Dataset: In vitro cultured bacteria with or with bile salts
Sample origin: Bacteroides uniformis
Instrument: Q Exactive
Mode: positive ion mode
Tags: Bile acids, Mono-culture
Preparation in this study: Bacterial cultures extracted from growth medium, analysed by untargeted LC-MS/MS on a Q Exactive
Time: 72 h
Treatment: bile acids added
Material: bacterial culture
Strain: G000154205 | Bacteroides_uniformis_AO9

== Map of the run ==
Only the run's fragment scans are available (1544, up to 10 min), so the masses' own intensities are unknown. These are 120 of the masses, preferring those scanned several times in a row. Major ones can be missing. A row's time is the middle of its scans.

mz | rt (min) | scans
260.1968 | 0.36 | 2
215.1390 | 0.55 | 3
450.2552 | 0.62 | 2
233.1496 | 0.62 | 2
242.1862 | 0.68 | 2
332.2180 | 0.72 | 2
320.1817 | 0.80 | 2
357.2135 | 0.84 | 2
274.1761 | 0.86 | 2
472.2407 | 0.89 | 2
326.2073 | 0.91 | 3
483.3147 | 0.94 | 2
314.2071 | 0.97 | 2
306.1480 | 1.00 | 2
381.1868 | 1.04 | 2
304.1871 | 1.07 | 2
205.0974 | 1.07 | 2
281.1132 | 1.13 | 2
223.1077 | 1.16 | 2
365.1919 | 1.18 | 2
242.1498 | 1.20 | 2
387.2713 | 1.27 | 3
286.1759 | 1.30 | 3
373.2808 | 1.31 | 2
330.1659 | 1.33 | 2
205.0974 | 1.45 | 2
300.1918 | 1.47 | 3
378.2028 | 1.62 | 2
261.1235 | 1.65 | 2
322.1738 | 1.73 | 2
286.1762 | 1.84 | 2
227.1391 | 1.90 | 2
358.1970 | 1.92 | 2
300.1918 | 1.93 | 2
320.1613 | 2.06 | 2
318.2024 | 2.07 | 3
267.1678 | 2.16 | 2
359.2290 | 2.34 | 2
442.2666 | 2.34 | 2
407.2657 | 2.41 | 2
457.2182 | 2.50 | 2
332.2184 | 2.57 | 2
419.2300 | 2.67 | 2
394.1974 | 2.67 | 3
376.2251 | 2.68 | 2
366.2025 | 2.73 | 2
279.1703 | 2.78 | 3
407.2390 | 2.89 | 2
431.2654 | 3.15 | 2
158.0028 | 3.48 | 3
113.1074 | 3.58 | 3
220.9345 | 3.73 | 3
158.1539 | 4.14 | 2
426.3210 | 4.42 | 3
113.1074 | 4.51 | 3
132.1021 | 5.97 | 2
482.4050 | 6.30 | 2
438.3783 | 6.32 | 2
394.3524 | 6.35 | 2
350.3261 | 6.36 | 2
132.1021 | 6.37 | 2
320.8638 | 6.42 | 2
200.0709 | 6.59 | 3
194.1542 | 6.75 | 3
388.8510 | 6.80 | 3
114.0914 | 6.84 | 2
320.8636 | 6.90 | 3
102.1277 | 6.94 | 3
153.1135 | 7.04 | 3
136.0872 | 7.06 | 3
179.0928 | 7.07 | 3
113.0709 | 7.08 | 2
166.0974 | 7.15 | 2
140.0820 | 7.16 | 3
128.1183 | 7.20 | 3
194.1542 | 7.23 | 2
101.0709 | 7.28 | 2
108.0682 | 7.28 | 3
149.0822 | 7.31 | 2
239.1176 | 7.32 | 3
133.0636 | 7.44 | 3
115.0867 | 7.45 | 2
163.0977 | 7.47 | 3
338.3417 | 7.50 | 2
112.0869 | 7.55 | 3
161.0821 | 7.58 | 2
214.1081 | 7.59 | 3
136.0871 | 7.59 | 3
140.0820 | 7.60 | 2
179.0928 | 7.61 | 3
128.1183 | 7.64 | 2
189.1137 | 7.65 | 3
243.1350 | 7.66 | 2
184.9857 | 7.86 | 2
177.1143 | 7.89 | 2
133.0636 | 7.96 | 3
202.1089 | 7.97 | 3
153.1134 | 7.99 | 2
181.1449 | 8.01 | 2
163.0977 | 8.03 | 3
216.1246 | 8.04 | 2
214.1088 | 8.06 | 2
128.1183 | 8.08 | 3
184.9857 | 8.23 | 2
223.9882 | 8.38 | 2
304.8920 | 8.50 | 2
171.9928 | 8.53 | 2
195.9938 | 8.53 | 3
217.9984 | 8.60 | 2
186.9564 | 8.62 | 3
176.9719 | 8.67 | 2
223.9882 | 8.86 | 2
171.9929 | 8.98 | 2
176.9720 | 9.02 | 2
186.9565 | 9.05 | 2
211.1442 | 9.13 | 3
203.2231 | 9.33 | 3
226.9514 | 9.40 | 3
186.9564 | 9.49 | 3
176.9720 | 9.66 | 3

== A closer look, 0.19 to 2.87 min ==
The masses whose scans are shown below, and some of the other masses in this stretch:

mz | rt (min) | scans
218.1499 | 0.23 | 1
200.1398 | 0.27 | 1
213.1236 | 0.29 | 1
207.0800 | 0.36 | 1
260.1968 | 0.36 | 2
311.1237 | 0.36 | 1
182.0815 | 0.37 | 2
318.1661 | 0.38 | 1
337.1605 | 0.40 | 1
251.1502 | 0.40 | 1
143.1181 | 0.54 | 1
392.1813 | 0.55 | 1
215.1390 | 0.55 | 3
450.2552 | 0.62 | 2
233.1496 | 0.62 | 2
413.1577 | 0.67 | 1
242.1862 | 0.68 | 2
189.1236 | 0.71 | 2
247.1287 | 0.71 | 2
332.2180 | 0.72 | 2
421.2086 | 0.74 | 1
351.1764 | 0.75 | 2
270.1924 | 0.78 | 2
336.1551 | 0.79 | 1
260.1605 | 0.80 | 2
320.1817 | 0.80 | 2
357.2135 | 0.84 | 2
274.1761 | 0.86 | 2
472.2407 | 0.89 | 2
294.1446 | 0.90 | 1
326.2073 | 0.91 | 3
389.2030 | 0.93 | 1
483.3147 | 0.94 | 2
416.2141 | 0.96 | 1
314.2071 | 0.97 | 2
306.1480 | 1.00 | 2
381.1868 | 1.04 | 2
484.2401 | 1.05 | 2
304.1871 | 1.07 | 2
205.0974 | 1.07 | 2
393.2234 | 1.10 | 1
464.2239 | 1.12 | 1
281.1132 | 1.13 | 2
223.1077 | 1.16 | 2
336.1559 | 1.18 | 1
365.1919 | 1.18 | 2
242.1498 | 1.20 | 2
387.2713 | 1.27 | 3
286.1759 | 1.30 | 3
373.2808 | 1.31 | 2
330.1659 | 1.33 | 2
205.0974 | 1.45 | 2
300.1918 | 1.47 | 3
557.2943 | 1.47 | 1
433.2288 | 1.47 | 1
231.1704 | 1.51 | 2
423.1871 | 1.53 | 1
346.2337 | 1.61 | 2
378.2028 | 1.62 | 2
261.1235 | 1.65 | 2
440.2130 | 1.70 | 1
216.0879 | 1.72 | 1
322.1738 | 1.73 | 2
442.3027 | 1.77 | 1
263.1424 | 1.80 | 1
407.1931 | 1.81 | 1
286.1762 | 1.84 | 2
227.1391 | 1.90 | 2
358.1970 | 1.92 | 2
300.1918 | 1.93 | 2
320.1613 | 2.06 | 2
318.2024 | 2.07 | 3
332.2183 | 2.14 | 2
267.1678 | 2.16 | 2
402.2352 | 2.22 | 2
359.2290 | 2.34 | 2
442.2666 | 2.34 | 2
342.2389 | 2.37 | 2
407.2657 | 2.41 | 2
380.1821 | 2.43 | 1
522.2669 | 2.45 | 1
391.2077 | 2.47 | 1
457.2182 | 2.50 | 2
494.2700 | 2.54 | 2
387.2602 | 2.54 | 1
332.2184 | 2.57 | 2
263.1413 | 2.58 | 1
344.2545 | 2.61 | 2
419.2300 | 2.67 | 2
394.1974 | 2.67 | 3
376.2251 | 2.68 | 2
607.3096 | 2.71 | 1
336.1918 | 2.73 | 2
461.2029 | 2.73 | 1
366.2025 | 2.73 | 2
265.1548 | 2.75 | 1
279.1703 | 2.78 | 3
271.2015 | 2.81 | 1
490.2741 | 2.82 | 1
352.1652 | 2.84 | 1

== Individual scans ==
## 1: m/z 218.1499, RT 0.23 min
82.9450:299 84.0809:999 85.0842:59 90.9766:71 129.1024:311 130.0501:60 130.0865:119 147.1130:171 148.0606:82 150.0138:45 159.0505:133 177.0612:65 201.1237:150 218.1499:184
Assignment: Composition C9H20N3O3+; not identified further. (p = 0.99).
Peak assignments: 84.0809: C5H10N+ | 129.1024: C6H13N2O+ | 130.0501: C5H8NO3+ | 130.0865: C6H12NO2+ | 147.1130: C6H15N2O2+ | 201.1237: C9H17N2O3+ | 218.1499: C9H20N3O3+ (precursor)

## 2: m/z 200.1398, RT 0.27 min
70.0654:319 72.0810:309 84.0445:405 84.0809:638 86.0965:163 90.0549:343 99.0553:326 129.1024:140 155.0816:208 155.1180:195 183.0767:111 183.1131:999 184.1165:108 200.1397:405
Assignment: Composition C9H18N3O2+; not identified further. (p = 0.93).
Peak assignments: 70.0654: C4H8N+ | 72.0810: C4H10N+ | 84.0445: C4H6NO+ | 84.0809: C5H10N+ | 86.0965: C5H12N+ | 90.0549: C3H8NO2+ | 99.0553: C4H7N2O+ | 129.1024: C6H13N2O+ | 155.0816: C7H11N2O2+ | 155.1180: C8H15N2O+ | 183.1131: C9H15N2O2+ | 200.1397: C9H18N3O2+ (precursor)

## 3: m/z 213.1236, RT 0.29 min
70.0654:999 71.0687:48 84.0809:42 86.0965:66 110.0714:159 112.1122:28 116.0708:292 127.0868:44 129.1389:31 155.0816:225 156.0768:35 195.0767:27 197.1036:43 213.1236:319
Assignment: C10H17N2O3+; most likely C10H16N2O3 as [M+H]+. No structure assigned. (p = 0.90). Likely class: Carboxylic acids and derivatives.
Peak assignments: 70.0654: C4H8N+ | 84.0809: C5H10N+ | 86.0965: C5H12N+ | 116.0708: C5H10NO2+ | 127.0868: C6H11N2O+ | 155.0816: C7H11N2O2+ | 213.1236: C10H17N2O3+ (precursor)
Candidates for C10H16N2O3 [M+H]+, with the chance of each: Pro-Pro, O=C(O)C1CCCN1C(=O)C1CCCN1 0.58 | other 0.42

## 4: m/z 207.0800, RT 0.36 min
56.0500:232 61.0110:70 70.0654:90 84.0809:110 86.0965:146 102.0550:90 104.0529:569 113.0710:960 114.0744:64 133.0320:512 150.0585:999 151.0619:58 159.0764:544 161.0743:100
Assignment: Level 2: Glycyl-dl-methionine | C7H14N2O3S | [M+H]+ | CSCCC(NC(=O)CN)C(=O)O A positional isomer or stereoisomer could give the same spectrum.
Peak assignments: 56.0500: C3H6N+ | 61.0110: C2H5S+ | 70.0654: C4H8N+ | 84.0809: C5H10N+ | 86.0965: C5H12N+ | 102.0550: C4H8NO2+ | 104.0529: C4H10NS+ | 113.0710: C5H9N2O+ | 133.0320: C5H9O2S+ | 150.0585: C5H12NO2S+ | 159.0764: C6H11N2O3+ | 161.0743: C6H13N2OS+

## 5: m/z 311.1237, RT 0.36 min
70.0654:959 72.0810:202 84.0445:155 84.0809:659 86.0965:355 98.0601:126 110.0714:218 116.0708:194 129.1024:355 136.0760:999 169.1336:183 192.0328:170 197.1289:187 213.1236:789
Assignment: C14H19N2O6+; most likely C14H18N2O6 as [M+H]+. No structure assigned. (p = 0.97). Likely class: Carboxylic acids and derivatives.
Peak assignments: 70.0654: C4H8N+ | 72.0810: C4H10N+ | 84.0445: C4H6NO+ | 84.0809: C5H10N+ | 86.0965: C5H12N+ | 98.0601: C5H8NO+ | 116.0708: C5H10NO2+ | 129.1024: C6H13N2O+ | 136.0760: C8H10NO+ | 197.1289: C10H17N2O2+ | 213.1236: C10H17N2O3+
Candidates for C14H18N2O6 [M+H]+, with the chance of each: tyrosylglutamic acid, NC(Cc1ccc(O)cc1)C(=O)NC(CCC(=O)O)C(=O)O 0.49 | other 0.51

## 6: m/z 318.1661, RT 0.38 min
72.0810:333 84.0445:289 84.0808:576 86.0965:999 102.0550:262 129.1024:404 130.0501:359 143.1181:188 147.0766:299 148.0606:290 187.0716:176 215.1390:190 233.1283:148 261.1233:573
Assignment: C13H24N3O6+; most likely C13H23N3O6 as [M+H]+. No structure assigned. (p = 0.95).
Peak assignments: 72.0810: C4H10N+ | 84.0445: C4H6NO+ | 84.0808: C5H10N+ | 86.0965: C5H12N+ | 102.0550: C4H8NO2+ | 129.1024: C6H13N2O+ | 130.0501: C5H8NO3+ | 143.1181: C7H15N2O+ | 147.0766: C5H11N2O3+ | 148.0606: C5H10NO4+ | 187.0716: C7H11N2O4+ | 215.1390: C10H19N2O3+

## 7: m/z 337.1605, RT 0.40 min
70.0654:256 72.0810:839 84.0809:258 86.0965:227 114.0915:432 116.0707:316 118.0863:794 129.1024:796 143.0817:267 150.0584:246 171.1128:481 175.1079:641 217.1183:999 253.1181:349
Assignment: C13H25N2O8+; most likely C13H24N2O8 as [M+H]+. No structure assigned. (p = 0.94). Likely class: Carboxylic acids and derivatives.
Peak assignments: 70.0654: C4H8N+ | 72.0810: C4H10N+ | 84.0809: C5H10N+ | 86.0965: C5H12N+ | 114.0915: C6H12NO+ | 116.0707: C5H10NO2+ | 118.0863: C5H12NO2+ | 129.1024: C6H13N2O+ | 143.0817: C6H11N2O2+ | 171.1128: C8H15N2O2+ | 175.1079: C7H15N2O3+ | 217.1183: C9H17N2O4+ | 253.1181: C12H17N2O4+

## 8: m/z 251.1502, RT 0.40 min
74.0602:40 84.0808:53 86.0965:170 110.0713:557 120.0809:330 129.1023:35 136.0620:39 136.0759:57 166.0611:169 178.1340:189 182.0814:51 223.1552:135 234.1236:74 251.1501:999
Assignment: Composition C12H19N4O2+; not identified further. (p = 0.99). Likely class: Carboxylic acids and derivatives.
Peak assignments: 74.0602: C3H8NO+ | 84.0808: C5H10N+ | 86.0965: C5H12N+ | 110.0713: C5H8N3+ | 120.0809: C8H10N+ | 129.1023: C6H13N2O+ | 136.0759: C8H10NO+ | 166.0611: C7H8N3O2+ | 178.1340: C10H16N3+ | 223.1552: C11H19N4O+ | 234.1236: C12H16N3O2+ | 251.1501: C12H19N4O2+ (precursor)

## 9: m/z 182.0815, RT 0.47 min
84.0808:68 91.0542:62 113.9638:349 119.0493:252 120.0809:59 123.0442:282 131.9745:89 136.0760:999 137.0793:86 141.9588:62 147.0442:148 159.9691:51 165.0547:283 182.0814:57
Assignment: Composition C9H12NO3+; not identified further. Possibly formed in the source. (p = 1.00).
Peak assignments: 84.0808: C5H10N+ | 91.0542: C7H7+ | 119.0493: C8H7O+ | 120.0809: C8H10N+ | 123.0442: C7H7O2+ | 136.0760: C8H10NO+ | 147.0442: C9H7O2+ | 165.0547: C9H9O3+ | 182.0814: C9H12NO3+ (precursor)

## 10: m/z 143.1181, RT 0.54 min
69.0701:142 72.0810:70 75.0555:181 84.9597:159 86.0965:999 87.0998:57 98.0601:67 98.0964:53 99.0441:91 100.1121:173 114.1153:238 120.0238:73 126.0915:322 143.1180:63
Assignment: Composition C7H15N2O+; not identified further. (p = 1.00).
Peak assignments: 69.0701: C5H9+ | 72.0810: C4H10N+ | 75.0555: C2H7N2O+ | 86.0965: C5H12N+ | 98.0601: C5H8NO+ | 98.0964: C6H12N+ | 100.1121: C6H14N+ | 126.0915: C7H12NO+ | 143.1180: C7H15N2O+ (precursor)

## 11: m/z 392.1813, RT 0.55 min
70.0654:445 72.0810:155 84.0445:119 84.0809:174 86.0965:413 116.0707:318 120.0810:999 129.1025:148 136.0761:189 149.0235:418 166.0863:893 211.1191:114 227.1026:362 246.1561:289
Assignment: C19H26N3O6+; most likely C19H25N3O6 as [M+H]+. No structure assigned. (p = 0.98).
Peak assignments: 70.0654: C4H8N+ | 72.0810: C4H10N+ | 84.0445: C4H6NO+ | 84.0809: C5H10N+ | 86.0965: C5H12N+ | 116.0707: C5H10NO2+ | 120.0810: C8H10N+ | 129.1025: C6H13N2O+ | 136.0761: C8H10NO+ | 149.0235: C8H5O3+ | 166.0863: C9H12NO2+ | 227.1026: C10H15N2O4+
Candidates for C19H25N3O6 [M+H]+, with the chance of each: Glu-Phe-Pro, NC(CCC(=O)O)C(=O)NC(Cc1ccccc1)C(=O)N1CCCC1C(=O)O 0.10 | other 0.90

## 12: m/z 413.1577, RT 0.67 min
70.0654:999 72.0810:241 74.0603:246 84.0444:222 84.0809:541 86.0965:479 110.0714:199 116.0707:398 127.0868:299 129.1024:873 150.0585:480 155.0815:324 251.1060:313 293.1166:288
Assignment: Neutral losses: C6H10O5 to 251.1060. Low-mass fragments fit 155.0815 C7H11N2O2+, 129.1024 C6H13N2O+, 127.0868 C6H11N2O+, 116.0707 C5H10NO2+, 110.0714 C5H8N3+, 86.0965 C5H12N+, 84.0809 C5H10N+, 84.0444 C4H6NO+, 74.0603 C3H8NO+, 72.0810 C4H10N+, 70.0654 C4H8N+. Often a marker: 110.0714 (histidine immonium), 86.0965 (leucine or isoleucine immonium), 84.0809 (lysine or pipecolate immonium); isomers are possible.

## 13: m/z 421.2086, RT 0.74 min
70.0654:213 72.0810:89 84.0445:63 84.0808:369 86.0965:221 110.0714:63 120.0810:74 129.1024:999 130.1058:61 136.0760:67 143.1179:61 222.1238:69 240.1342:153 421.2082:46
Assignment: Tentative composition C20H29N4O6+. (p = 0.51).
Peak assignments: 70.0654: C4H8N+ | 72.0810: C4H10N+ | 84.0445: C4H6NO+ | 84.0808: C5H10N+ | 86.0965: C5H12N+ | 110.0714: C5H8N3+ | 120.0810: C8H10N+ | 129.1024: C6H13N2O+ | 136.0760: C8H10NO+ | 143.1179: C7H15N2O+ | 222.1238: C11H16N3O2+ | 240.1342: C11H18N3O3+ | 421.2082: C20H29N4O6+ (precursor)
Candidates for C20H30N4O7 [M+H-H2O]+, with the chance of each: Glu-Lys-Tyr, NCCCCC(NC(=O)C(N)CCC(=O)O)C(=O)NC(Cc1ccc(O)cc1)C(=O)O 0.29 | other 0.71

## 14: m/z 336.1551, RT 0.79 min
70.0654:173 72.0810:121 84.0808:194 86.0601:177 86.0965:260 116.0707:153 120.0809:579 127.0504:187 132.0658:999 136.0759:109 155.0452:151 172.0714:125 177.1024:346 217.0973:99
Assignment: C16H22N3O5+; most likely C16H21N3O5 as [M+H]+. No structure assigned. (p = 0.94).
Peak assignments: 70.0654: C4H8N+ | 72.0810: C4H10N+ | 84.0808: C5H10N+ | 86.0601: C4H8NO+ | 86.0965: C5H12N+ | 116.0707: C5H10NO2+ | 120.0809: C8H10N+ | 127.0504: C5H7N2O2+ | 132.0658: C5H10NO3+ | 136.0759: C8H10NO+ | 155.0452: C6H7N2O3+ | 172.0714: C6H10N3O3+ | 177.1024: C10H13N2O+ | 217.0973: C12H13N2O2+
Candidates for C16H21N3O5 [M+H]+, with the chance of each: NCC(=O)NC(Cc1ccccc1)C(=O)N1CC(O)CC1C(=O)O (in silico) 0.20 | NC(Cc1ccccc1)C(=O)NCC(=O)N1CC(O)CC1C(=O)O (in silico) 0.03 | other 0.77

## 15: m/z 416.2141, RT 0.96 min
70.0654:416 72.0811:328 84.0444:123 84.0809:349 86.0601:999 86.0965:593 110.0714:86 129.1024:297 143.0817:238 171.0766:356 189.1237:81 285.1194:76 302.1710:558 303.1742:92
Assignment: C17H30N5O7+; most likely C17H29N5O7 as [M+H]+. No structure assigned. (p = 0.99). Likely class: Carboxylic acids and derivatives.
Peak assignments: 70.0654: C4H8N+ | 72.0811: C4H10N+ | 84.0444: C4H6NO+ | 84.0809: C5H10N+ | 86.0601: C4H8NO+ | 86.0965: C5H12N+ | 110.0714: C5H8N3+ | 129.1024: C6H13N2O+ | 143.0817: C6H11N2O2+ | 171.0766: C7H11N2O3+ | 189.1237: C8H17N2O3+ | 285.1194: C11H17N4O5+ | 302.1710: C13H24N3O5+

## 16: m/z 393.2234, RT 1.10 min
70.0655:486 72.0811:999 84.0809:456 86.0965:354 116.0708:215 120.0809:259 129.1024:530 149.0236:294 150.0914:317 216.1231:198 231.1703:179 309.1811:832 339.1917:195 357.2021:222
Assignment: C17H33N2O8+; most likely C17H32N2O8 as [M+H]+. No structure assigned. (p = 0.76). Likely class: Carboxylic acids and derivatives.
Peak assignments: 70.0655: C4H8N+ | 72.0811: C4H10N+ | 84.0809: C5H10N+ | 86.0965: C5H12N+ | 116.0708: C5H10NO2+ | 120.0809: C8H10N+ | 129.1024: C6H13N2O+ | 149.0236: C8H5O3+ | 150.0914: C9H12NO+ | 216.1231: C10H18NO4+ | 231.1703: C11H23N2O3+ | 309.1811: C16H25N2O4+ | 339.1917: C17H27N2O5+ | 357.2021: C17H29N2O6+

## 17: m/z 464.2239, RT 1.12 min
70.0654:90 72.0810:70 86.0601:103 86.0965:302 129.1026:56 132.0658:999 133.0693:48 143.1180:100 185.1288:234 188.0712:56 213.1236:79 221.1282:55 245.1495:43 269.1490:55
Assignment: Candidate ion formulas, none certain: C19H34N3O10+ 0.52. Top candidate: [M+H]+ of C19H33N3O10. Under C19H34N3O10+: assigned product ions: 269.1490 C13H21N2O4+, 245.1495 C11H21N2O4+, 221.1282 C12H17N2O2+, 213.1236 C10H17N2O3+, 188.0712 C11H10NO2+, 185.1288 C9H17N2O2+, 143.1180 C7H15N2O+, 132.0658 C5H10NO3+, 129.1026 C6H13N2O+, 86.0965 C5H12N+, 86.0601 C4H8NO+, 72.0810 C4H10N+, 70.0654 C4H8N+.

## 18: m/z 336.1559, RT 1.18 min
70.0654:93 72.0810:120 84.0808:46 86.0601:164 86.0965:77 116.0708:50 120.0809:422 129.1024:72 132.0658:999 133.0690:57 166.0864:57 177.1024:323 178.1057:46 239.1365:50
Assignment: C16H22N3O5+; most likely C16H21N3O5 as [M+H]+. No structure assigned. (p = 0.95).
Peak assignments: 70.0654: C4H8N+ | 72.0810: C4H10N+ | 84.0808: C5H10N+ | 86.0601: C4H8NO+ | 86.0965: C5H12N+ | 116.0708: C5H10NO2+ | 120.0809: C8H10N+ | 129.1024: C6H13N2O+ | 132.0658: C5H10NO3+ | 166.0864: C9H12NO2+ | 177.1024: C10H13N2O+
Candidates for C16H21N3O5 [M+H]+, with the chance of each: NCC(=O)NC(Cc1ccccc1)C(=O)N1CC(O)CC1C(=O)O (in silico) 0.13 | NC(Cc1ccccc1)C(=O)NCC(=O)N1CC(O)CC1C(=O)O (in silico) 0.08 | other 0.79

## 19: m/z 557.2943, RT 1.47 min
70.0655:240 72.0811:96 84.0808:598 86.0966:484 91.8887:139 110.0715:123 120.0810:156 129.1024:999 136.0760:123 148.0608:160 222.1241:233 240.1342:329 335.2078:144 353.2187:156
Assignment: Composition C24H41N6O9+; not identified further. (p = 0.94).
Peak assignments: 70.0655: C4H8N+ | 72.0811: C4H10N+ | 84.0808: C5H10N+ | 86.0966: C5H12N+ | 110.0715: C5H8N3+ | 120.0810: C8H10N+ | 129.1024: C6H13N2O+ | 136.0760: C8H10NO+ | 148.0608: C5H10NO4+ | 222.1241: C11H16N3O2+ | 240.1342: C11H18N3O3+ | 353.2187: C17H29N4O4+

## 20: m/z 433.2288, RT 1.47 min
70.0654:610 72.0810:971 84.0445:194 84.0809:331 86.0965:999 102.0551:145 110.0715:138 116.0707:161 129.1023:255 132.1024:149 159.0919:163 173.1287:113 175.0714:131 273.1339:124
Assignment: C18H33N4O8+; most likely C18H32N4O8 as [M+H]+. No structure assigned. This scan alone may not settle the call. (p = 0.91).
Peak assignments: 70.0654: C4H8N+ | 72.0810: C4H10N+ | 84.0445: C4H6NO+ | 84.0809: C5H10N+ | 86.0965: C5H12N+ | 102.0551: C4H8NO2+ | 110.0715: C5H8N3+ | 116.0707: C5H10NO2+ | 129.1023: C6H13N2O+ | 132.1024: C6H14NO2+ | 159.0919: C10H11N2+ | 173.1287: C8H17N2O2+ | 175.0714: C6H11N2O4+ | 273.1339: C13H21O6+

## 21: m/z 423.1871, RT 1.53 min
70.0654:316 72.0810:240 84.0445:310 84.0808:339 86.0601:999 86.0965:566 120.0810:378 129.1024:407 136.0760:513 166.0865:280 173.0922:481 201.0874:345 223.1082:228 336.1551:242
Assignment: C19H27N4O7+; most likely C19H26N4O7 as [M+H]+. No structure assigned. (p = 0.99).
Peak assignments: 70.0654: C4H8N+ | 72.0810: C4H10N+ | 84.0445: C4H6NO+ | 84.0808: C5H10N+ | 86.0601: C4H8NO+ | 86.0965: C5H12N+ | 120.0810: C8H10N+ | 129.1024: C6H13N2O+ | 136.0760: C8H10NO+ | 166.0865: C9H12NO2+ | 173.0922: C7H13N2O3+ | 201.0874: C8H13N2O4+ | 223.1082: C11H15N2O3+ | 336.1551: C16H22N3O5+
Candidates for C19H26N4O7 [M+H]+, with the chance of each: NC(CO)C(=O)N1CC(O)CC1C(=O)NCC(=O)NC(Cc1ccccc1)C(=O)O (in silico) 0.15 | other 0.85

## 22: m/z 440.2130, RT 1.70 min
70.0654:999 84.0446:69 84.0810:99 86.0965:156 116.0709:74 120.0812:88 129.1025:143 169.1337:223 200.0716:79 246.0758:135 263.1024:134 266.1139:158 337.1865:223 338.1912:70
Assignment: C19H30N5O7+; most likely C19H29N5O7 as [M+H]+. No structure assigned. (p = 0.92). Likely class: Polypeptides.
Peak assignments: 70.0654: C4H8N+ | 84.0446: C4H6NO+ | 84.0810: C5H10N+ | 86.0965: C5H12N+ | 116.0709: C5H10NO2+ | 120.0812: C8H10N+ | 129.1025: C6H13N2O+ | 169.1337: C9H17N2O+ | 200.0716: C12H10NO2+ | 246.0758: C13H12NO4+ | 263.1024: C13H15N2O4+ | 266.1139: C12H16N3O4+ | 337.1865: C16H25N4O4+
Candidates for C19H29N5O7 [M+H]+, with the chance of each: CC(C)C(NC(=O)C1CCCN1C(=O)CNC(=O)C1CCC(=O)N1)C(=O)NCC(=O)O (in silico) 0.22 | other 0.78

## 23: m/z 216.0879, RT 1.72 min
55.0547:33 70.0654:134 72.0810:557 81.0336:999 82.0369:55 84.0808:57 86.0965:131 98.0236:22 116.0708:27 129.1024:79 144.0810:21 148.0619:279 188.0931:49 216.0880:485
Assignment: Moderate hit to kinetin, c1coc(CNc2[nH]cnc3ncnc2-3)c1; C10H9N5O as [M+H]+. The formula is firmer than the structure. Belongs to Organoheterocyclic compounds / Imidazopyrimidines.
Peak assignments: 81.0336: C5H5O+ | 148.0619: C6H6N5+ | 188.0931: C9H10N5+ | 216.0880: C10H10N5O+ (precursor)

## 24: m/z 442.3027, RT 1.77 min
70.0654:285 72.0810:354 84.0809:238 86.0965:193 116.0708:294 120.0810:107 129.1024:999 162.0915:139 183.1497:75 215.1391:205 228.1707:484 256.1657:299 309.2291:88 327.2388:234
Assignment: C21H40N5O5+; most likely C21H39N5O5 as [M+H]+. No structure assigned. (p = 1.00). Likely class: Carboxylic acids and derivatives.
Peak assignments: 70.0654: C4H8N+ | 72.0810: C4H10N+ | 84.0809: C5H10N+ | 86.0965: C5H12N+ | 116.0708: C5H10NO2+ | 120.0810: C8H10N+ | 129.1024: C6H13N2O+ | 162.0915: C10H12NO+ | 183.1497: C10H19N2O+ | 215.1391: C10H19N2O3+ | 228.1707: C11H22N3O2+ | 256.1657: C12H22N3O3+ | 309.2291: C16H29N4O2+ | 327.2388: C16H31N4O3+

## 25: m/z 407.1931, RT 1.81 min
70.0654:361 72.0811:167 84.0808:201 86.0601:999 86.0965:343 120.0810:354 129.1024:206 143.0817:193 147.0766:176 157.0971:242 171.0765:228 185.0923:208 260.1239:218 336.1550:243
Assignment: C19H27N4O6+; most likely C19H26N4O6 as [M+H]+. No structure assigned. (p = 0.95).
Peak assignments: 70.0654: C4H8N+ | 72.0811: C4H10N+ | 84.0808: C5H10N+ | 86.0601: C4H8NO+ | 86.0965: C5H12N+ | 120.0810: C8H10N+ | 129.1024: C6H13N2O+ | 143.0817: C6H11N2O2+ | 147.0766: C5H11N2O3+ | 157.0971: C7H13N2O2+ | 171.0765: C7H11N2O3+ | 185.0923: C8H13N2O3+ | 260.1239: C10H18N3O5+ | 336.1550: C16H22N3O5+
Candidates for C19H26N4O6 [M+H]+, with the chance of each: CC(N)C(=O)N1CC(O)CC1C(=O)NCC(=O)NC(Cc1ccccc1)C(=O)O (in silico) 0.16 | other 0.84

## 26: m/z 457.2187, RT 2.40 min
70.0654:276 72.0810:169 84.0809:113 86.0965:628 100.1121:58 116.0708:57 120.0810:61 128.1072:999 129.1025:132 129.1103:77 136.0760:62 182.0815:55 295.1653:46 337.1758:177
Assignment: Composition C22H29N6O5+; not identified further. Another ion of the same compound would help confirm this. (p = 0.94).
Peak assignments: 70.0654: C4H8N+ | 72.0810: C4H10N+ | 84.0809: C5H10N+ | 86.0965: C5H12N+ | 100.1121: C6H14N+ | 116.0708: C5H10NO2+ | 120.0810: C8H10N+ | 128.1072: C7H14NO+ | 129.1025: C6H13N2O+ | 136.0760: C8H10NO+ | 182.0815: C9H12NO3+ | 295.1653: C15H23N2O4+ | 337.1758: C17H25N2O5+

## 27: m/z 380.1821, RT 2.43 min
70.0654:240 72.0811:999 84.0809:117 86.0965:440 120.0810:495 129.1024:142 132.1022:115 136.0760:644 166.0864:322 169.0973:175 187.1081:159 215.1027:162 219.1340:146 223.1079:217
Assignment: C18H26N3O6+; most likely C18H25N3O6 as [M+H]+. No structure assigned. (p = 0.98). Likely class: Polypeptides.
Peak assignments: 70.0654: C4H8N+ | 72.0811: C4H10N+ | 84.0809: C5H10N+ | 86.0965: C5H12N+ | 120.0810: C8H10N+ | 129.1024: C6H13N2O+ | 132.1022: C6H14NO2+ | 136.0760: C8H10NO+ | 166.0864: C9H12NO2+ | 169.0973: C8H13N2O2+ | 187.1081: C8H15N2O3+ | 215.1027: C9H15N2O4+ | 219.1340: C9H19N2O4+ | 223.1079: C11H15N2O3+

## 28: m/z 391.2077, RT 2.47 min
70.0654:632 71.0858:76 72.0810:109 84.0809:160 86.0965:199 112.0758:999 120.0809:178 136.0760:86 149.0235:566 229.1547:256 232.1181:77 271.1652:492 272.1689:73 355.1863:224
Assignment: C17H31N2O8+; most likely C17H30N2O8 as [M+H]+. No structure assigned. (p = 0.92). Likely class: Carboxylic acids and derivatives.
Peak assignments: 70.0654: C4H8N+ | 71.0858: C5H11+ | 72.0810: C4H10N+ | 84.0809: C5H10N+ | 86.0965: C5H12N+ | 112.0758: C6H10NO+ | 120.0809: C8H10N+ | 136.0760: C8H10NO+ | 149.0235: C8H5O3+ | 229.1547: C11H21N2O3+ | 232.1181: C10H18NO5+ | 271.1652: C13H23N2O4+ | 355.1863: C17H27N2O6+

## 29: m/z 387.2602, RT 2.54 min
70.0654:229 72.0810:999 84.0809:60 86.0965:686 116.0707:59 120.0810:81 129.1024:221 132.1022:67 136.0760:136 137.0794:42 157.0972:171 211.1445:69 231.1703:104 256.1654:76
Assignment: C18H35N4O5+; most likely C18H34N4O5 as [M+H]+. No structure assigned. (p = 0.97). Likely class: Polypeptides.
Peak assignments: 70.0654: C4H8N+ | 72.0810: C4H10N+ | 84.0809: C5H10N+ | 86.0965: C5H12N+ | 116.0707: C5H10NO2+ | 120.0810: C8H10N+ | 129.1024: C6H13N2O+ | 132.1022: C6H14NO2+ | 136.0760: C8H10NO+ | 157.0972: C7H13N2O2+ | 211.1445: C11H19N2O2+ | 231.1703: C11H23N2O3+ | 256.1654: C12H22N3O3+
Candidates for C18H34N4O5 [M+H]+, with the chance of each: CCC(C)C(NC(=O)C(NC(=O)C(NC(=O)CN)C(C)C)C(C)C)C(=O)O (in silico) 0.08 | CC(C)CC(NC(=O)C(NC(=O)C(NC(=O)CN)C(C)C)C(C)C)C(=O)O (in silico) 0.03 | other 0.89

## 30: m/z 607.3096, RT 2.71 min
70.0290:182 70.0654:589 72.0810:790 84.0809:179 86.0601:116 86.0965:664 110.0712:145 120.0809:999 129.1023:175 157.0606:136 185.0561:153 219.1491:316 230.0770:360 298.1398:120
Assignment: C28H43N6O9+; most likely C28H42N6O9 as [M+H]+. No structure assigned. (p = 0.93).
Peak assignments: 70.0290: C3H4NO+ | 70.0654: C4H8N+ | 72.0810: C4H10N+ | 84.0809: C5H10N+ | 86.0601: C4H8NO+ | 86.0965: C5H12N+ | 110.0712: C5H8N3+ | 120.0809: C8H10N+ | 129.1023: C6H13N2O+ | 157.0606: C6H9N2O3+ | 185.0561: C7H9N2O4+ | 219.1491: C13H19N2O+ | 230.0770: C8H12N3O5+ | 298.1398: C13H20N3O5+
Candidates for C28H42N6O9 [M+H]+, with the chance of each: CCC(C)C(NC(=O)C(CC(=O)O)NC(=O)C(CC(N)=O)NC(=O)C(NC(=O)C(N)Cc1ccccc1)C(C)C)C(=O)O (in silico) 0.07 | CC(C)CC(NC(=O)C(CC(=O)O)NC(=O)C(CC(N)=O)NC(=O)C(NC(=O)C(N)Cc1ccccc1)C(C)C)C(=O)O (in silico) 0.04 | other 0.89

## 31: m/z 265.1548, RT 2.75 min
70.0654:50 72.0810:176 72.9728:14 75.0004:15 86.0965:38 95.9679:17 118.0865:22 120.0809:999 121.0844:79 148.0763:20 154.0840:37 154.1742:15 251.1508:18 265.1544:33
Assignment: Putatively Phenylalanylvaline (C14H20N2O3, [M+H]+): CC(C)C(NC(=O)C(N)Cc1ccccc1)C(=O)O. Compound class: Organic acids and derivatives / Carboxylic acids and derivatives.
Peak assignments: 70.0654: C4H8N+ | 72.0810: C4H10N+ valine immonium | 86.0965: C5H12N+ | 118.0865: C5H12NO2+ | 120.0809: C8H10N+ phenylalanine immonium | 265.1544: C14H21N2O3+ (precursor)

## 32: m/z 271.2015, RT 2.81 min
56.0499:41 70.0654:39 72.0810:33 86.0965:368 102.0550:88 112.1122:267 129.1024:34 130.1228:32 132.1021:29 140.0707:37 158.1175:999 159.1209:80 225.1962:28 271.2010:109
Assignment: Level 3: related to the [M+H]+ ion of H-Ile-Pro-OH, CCC(C)C(N)C(=O)N1CCCC1C(=O)O, with +C3H6 (+42.0470 Da). Ion C14H27N2O3+, neutral C14H26N2O3. The formula is firmer than the structure.
Peak assignments: 70.0654: C4H8N+ | 72.0810: C4H10N+ | 86.0965: C5H12N+ | 112.1122: C7H14N+ | 129.1024: C6H13N2O+ | 158.1175: C8H16NO2+ | 271.2010: C14H27N2O3+ (precursor)

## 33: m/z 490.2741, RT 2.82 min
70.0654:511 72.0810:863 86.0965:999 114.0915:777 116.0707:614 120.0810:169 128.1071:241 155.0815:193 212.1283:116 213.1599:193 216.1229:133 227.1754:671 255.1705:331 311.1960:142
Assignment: C22H40N3O9+; most likely C22H39N3O9 as [M+H]+. No structure assigned. (p = 0.91). Likely class: Carboxylic acids and derivatives.
Peak assignments: 70.0654: C4H8N+ | 72.0810: C4H10N+ | 86.0965: C5H12N+ | 114.0915: C6H12NO+ | 116.0707: C5H10NO2+ | 120.0810: C8H10N+ | 128.1071: C7H14NO+ | 155.0815: C7H11N2O2+ | 212.1283: C11H18NO3+ | 213.1599: C11H21N2O2+ | 216.1229: C10H18NO4+ | 227.1754: C12H23N2O2+ | 255.1705: C13H23N2O3+ | 311.1960: C16H27N2O4+

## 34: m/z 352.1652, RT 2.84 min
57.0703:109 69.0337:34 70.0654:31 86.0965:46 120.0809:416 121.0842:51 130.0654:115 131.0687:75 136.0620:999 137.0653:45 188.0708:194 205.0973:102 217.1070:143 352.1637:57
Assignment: Composition C20H22N3O3+; not identified further. This scan alone may not settle the call.

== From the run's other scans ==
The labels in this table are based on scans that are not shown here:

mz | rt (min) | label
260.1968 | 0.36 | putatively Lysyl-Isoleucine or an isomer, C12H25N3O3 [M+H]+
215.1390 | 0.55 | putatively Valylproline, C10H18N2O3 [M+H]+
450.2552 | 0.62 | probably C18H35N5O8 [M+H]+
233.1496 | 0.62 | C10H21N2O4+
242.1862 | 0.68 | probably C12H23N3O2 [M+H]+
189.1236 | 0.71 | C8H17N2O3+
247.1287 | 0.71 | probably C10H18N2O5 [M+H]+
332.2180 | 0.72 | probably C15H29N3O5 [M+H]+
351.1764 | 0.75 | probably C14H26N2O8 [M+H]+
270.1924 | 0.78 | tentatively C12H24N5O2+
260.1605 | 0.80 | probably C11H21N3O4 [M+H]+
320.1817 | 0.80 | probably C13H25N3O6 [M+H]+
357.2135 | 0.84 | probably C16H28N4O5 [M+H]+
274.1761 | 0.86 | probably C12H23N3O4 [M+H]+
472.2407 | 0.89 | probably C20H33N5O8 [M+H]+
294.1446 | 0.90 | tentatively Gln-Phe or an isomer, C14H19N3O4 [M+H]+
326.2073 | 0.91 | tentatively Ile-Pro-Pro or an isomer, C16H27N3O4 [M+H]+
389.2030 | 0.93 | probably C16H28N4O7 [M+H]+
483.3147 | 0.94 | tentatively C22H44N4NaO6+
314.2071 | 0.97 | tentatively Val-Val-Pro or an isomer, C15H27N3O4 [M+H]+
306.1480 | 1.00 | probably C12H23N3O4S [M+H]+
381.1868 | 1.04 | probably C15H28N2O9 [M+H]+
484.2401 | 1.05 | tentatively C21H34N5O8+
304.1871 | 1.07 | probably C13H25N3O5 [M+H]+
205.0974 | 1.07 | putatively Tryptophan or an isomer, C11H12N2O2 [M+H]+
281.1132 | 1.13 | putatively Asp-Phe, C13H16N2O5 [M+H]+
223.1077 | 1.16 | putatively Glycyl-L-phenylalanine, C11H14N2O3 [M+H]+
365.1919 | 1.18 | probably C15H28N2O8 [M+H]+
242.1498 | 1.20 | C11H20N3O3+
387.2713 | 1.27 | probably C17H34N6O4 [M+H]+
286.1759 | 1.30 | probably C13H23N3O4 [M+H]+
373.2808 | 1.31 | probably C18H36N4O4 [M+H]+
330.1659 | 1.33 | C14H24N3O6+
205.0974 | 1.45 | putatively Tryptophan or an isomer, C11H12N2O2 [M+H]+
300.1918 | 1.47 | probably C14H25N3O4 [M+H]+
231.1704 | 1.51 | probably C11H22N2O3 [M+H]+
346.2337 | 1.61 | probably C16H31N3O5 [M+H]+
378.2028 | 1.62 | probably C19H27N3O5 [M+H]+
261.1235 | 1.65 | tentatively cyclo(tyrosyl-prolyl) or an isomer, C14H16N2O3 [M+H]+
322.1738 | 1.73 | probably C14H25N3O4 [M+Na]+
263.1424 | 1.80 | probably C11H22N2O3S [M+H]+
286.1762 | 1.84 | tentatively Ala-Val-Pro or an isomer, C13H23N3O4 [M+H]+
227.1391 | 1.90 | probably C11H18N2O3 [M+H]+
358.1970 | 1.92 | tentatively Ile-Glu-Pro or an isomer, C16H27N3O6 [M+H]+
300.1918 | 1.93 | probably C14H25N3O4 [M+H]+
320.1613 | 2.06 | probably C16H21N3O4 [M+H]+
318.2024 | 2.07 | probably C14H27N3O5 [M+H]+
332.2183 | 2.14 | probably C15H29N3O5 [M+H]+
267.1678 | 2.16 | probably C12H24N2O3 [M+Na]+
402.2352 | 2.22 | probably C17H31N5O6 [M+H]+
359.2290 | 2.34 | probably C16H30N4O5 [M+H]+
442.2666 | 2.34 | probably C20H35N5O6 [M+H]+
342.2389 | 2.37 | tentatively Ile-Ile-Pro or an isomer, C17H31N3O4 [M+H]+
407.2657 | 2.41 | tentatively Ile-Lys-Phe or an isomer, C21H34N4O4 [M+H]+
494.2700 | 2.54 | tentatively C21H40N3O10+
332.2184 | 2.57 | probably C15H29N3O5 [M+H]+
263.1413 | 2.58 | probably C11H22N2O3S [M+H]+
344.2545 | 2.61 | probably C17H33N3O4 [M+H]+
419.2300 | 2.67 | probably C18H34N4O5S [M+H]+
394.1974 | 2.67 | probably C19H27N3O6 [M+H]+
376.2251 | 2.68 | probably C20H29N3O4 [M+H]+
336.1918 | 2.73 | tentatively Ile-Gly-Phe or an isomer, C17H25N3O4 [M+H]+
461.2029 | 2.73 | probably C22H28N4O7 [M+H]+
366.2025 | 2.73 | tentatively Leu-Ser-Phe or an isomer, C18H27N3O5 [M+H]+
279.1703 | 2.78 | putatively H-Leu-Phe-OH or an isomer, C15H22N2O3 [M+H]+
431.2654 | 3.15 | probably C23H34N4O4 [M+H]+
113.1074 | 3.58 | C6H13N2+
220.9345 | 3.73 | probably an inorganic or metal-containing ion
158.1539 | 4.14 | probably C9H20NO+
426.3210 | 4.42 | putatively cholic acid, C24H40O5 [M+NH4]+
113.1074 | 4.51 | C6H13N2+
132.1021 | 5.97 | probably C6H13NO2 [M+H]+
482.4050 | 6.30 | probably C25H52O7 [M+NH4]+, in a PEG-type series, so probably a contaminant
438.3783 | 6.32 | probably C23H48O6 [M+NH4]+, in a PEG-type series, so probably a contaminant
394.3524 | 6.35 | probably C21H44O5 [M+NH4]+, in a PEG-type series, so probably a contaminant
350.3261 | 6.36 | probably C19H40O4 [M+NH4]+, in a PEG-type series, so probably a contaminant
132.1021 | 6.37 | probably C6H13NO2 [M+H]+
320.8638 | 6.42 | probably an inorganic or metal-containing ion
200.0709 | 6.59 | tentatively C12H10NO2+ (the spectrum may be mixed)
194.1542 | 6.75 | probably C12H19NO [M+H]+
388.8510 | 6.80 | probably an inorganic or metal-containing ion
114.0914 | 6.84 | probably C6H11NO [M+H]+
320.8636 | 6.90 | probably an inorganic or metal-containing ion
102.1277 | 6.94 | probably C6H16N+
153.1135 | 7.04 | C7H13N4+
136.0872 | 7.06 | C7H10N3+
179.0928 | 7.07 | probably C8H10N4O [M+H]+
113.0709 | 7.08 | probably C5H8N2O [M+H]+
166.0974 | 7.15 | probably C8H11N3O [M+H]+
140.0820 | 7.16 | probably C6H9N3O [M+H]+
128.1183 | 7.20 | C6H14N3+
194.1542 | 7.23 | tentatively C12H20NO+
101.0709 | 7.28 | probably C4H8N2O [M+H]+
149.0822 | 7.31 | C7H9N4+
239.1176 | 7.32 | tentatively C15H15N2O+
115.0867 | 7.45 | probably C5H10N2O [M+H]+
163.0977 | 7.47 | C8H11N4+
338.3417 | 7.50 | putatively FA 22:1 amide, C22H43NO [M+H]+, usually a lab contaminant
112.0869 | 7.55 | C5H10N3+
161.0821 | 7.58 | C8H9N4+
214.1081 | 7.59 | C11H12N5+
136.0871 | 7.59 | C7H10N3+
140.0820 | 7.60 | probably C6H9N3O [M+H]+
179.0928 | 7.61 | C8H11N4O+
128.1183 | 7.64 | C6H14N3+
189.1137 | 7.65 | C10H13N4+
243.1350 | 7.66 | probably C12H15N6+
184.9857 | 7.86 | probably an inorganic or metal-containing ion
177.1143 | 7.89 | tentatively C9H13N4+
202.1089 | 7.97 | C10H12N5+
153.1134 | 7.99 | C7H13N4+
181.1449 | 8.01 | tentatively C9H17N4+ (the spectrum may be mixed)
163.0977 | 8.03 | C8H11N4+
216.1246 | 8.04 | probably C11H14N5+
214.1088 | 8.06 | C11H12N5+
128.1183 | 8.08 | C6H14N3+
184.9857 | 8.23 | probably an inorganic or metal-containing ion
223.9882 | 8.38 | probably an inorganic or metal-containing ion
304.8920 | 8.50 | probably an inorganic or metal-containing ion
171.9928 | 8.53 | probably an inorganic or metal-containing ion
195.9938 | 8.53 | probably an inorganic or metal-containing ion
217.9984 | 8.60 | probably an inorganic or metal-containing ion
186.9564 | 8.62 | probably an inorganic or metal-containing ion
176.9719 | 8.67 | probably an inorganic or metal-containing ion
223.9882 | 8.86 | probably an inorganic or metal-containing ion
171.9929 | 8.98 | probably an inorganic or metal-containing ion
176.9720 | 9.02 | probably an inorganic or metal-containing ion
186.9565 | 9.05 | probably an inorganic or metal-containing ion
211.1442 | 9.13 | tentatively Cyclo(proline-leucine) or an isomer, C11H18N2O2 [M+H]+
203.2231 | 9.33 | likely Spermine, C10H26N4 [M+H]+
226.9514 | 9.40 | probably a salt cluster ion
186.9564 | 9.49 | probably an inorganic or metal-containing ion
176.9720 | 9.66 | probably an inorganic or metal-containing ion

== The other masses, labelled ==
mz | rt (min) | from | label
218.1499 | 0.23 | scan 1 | C9H20N3O3+
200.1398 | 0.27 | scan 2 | C9H18N3O2+
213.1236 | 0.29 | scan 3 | probably C10H16N2O3 [M+H]+
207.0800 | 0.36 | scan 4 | putatively Glycyl-dl-methionine, C7H14N2O3S [M+H]+
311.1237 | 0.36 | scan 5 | probably C14H18N2O6 [M+H]+
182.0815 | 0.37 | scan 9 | C9H12NO3+
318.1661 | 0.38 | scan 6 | probably C13H23N3O6 [M+H]+
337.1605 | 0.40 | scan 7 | probably C13H24N2O8 [M+H]+
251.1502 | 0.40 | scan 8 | C12H19N4O2+
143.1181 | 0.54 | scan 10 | C7H15N2O+
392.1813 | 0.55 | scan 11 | probably C19H25N3O6 [M+H]+
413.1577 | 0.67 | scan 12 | unassigned
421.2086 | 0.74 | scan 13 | tentatively C20H29N4O6+
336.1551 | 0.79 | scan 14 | probably C16H21N3O5 [M+H]+
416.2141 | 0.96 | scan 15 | probably C17H29N5O7 [M+H]+
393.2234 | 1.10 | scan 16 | probably C17H32N2O8 [M+H]+
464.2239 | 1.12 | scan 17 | unassigned
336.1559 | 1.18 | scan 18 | probably C16H21N3O5 [M+H]+
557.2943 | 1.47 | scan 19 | C24H41N6O9+
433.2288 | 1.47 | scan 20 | probably C18H32N4O8 [M+H]+
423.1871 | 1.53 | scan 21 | probably C19H26N4O7 [M+H]+
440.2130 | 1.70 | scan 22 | probably C19H29N5O7 [M+H]+
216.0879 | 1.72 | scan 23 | tentatively kinetin or an isomer, C10H9N5O [M+H]+
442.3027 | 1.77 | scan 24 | probably C21H39N5O5 [M+H]+
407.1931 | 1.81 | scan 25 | probably C19H26N4O6 [M+H]+
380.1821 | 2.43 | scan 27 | probably C18H25N3O6 [M+H]+
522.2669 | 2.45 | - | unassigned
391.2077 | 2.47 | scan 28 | probably C17H30N2O8 [M+H]+
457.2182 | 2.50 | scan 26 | probably C22H29N6O5+
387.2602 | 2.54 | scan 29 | probably C18H34N4O5 [M+H]+
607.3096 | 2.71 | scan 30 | probably C28H42N6O9 [M+H]+
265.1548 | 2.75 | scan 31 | putatively Phenylalanylvaline, C14H20N2O3 [M+H]+
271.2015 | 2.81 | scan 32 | probably C14H26N2O3 [M+H]+
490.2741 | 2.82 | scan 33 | probably C22H39N3O9 [M+H]+
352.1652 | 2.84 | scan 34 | probably C20H22N3O3+
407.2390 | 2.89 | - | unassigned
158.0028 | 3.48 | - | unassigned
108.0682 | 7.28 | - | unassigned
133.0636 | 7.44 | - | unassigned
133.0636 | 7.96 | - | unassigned